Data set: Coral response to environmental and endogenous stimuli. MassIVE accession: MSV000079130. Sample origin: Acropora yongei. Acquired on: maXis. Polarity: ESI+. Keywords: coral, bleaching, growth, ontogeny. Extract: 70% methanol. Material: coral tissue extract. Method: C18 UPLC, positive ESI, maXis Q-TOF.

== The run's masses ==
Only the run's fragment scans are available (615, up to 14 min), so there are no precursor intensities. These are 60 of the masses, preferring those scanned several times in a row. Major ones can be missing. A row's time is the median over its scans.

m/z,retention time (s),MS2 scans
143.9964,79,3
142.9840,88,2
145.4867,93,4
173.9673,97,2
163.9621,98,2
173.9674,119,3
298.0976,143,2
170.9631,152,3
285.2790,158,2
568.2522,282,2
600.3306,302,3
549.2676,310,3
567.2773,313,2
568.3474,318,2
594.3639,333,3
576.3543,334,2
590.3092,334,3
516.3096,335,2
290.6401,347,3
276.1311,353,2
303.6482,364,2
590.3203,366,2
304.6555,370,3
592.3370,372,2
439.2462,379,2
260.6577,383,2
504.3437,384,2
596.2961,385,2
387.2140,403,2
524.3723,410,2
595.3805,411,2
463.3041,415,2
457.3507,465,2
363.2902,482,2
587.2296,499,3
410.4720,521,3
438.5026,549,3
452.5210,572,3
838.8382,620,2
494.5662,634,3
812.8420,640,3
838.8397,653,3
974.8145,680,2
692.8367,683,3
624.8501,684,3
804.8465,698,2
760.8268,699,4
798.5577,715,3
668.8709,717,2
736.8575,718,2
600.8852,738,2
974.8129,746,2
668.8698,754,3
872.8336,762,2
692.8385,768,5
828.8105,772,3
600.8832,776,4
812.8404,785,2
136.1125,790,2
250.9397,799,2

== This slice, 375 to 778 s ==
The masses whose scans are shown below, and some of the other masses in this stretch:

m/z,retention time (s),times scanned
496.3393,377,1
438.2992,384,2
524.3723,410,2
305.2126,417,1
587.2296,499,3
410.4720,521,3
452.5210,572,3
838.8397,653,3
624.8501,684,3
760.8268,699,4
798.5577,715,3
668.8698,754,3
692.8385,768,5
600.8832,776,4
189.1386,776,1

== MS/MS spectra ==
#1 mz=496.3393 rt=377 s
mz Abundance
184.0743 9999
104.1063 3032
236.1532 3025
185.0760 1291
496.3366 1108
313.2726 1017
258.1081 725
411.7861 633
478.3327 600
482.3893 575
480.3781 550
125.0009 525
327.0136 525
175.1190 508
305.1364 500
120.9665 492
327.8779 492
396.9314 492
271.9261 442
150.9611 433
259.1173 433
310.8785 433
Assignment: The ion is C24H51NO7P+. Estimated probability 1.00. Class: Glycerophospholipids.

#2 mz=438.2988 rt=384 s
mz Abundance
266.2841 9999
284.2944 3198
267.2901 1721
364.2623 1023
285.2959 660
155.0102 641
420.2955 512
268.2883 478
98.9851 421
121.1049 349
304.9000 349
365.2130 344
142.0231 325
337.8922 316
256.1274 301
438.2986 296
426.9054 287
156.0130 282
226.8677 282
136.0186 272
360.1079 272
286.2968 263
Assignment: Likely formula C21H44NO6P ([M+H]+, ion C21H45NO6P+). Estimated probability 0.93.

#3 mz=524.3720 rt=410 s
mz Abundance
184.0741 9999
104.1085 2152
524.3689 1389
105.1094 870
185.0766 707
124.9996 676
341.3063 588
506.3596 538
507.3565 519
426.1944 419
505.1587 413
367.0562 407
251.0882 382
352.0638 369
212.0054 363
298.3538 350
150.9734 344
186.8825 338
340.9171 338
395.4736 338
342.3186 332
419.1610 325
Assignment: The ion is C26H55NO7P+. Estimated probability 0.99. Class: Glycerophospholipids.

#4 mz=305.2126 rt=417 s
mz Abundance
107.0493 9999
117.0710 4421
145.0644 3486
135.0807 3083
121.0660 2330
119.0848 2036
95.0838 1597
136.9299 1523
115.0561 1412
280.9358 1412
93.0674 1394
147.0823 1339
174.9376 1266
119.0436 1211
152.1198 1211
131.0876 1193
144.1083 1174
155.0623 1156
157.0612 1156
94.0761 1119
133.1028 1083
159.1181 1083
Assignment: The ion is C19H29O3+. Estimated probability 0.92.

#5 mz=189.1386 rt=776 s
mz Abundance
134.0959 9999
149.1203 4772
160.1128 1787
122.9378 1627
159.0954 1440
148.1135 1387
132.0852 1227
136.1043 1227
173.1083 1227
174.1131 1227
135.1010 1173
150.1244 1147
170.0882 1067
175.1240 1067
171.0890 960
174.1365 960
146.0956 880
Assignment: The ion is C12H17N2+. Estimated probability 0.99.

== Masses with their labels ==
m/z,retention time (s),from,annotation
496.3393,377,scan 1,C24H51NO7P+
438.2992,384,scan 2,probably C21H44NO6P [M+H]+
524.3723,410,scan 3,C26H55NO7P+
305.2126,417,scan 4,C19H29O3+
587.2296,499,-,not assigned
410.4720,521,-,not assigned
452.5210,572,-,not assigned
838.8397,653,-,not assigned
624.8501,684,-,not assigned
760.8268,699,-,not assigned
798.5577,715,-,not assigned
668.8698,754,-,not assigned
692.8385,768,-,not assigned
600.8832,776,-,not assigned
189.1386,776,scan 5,C12H17N2+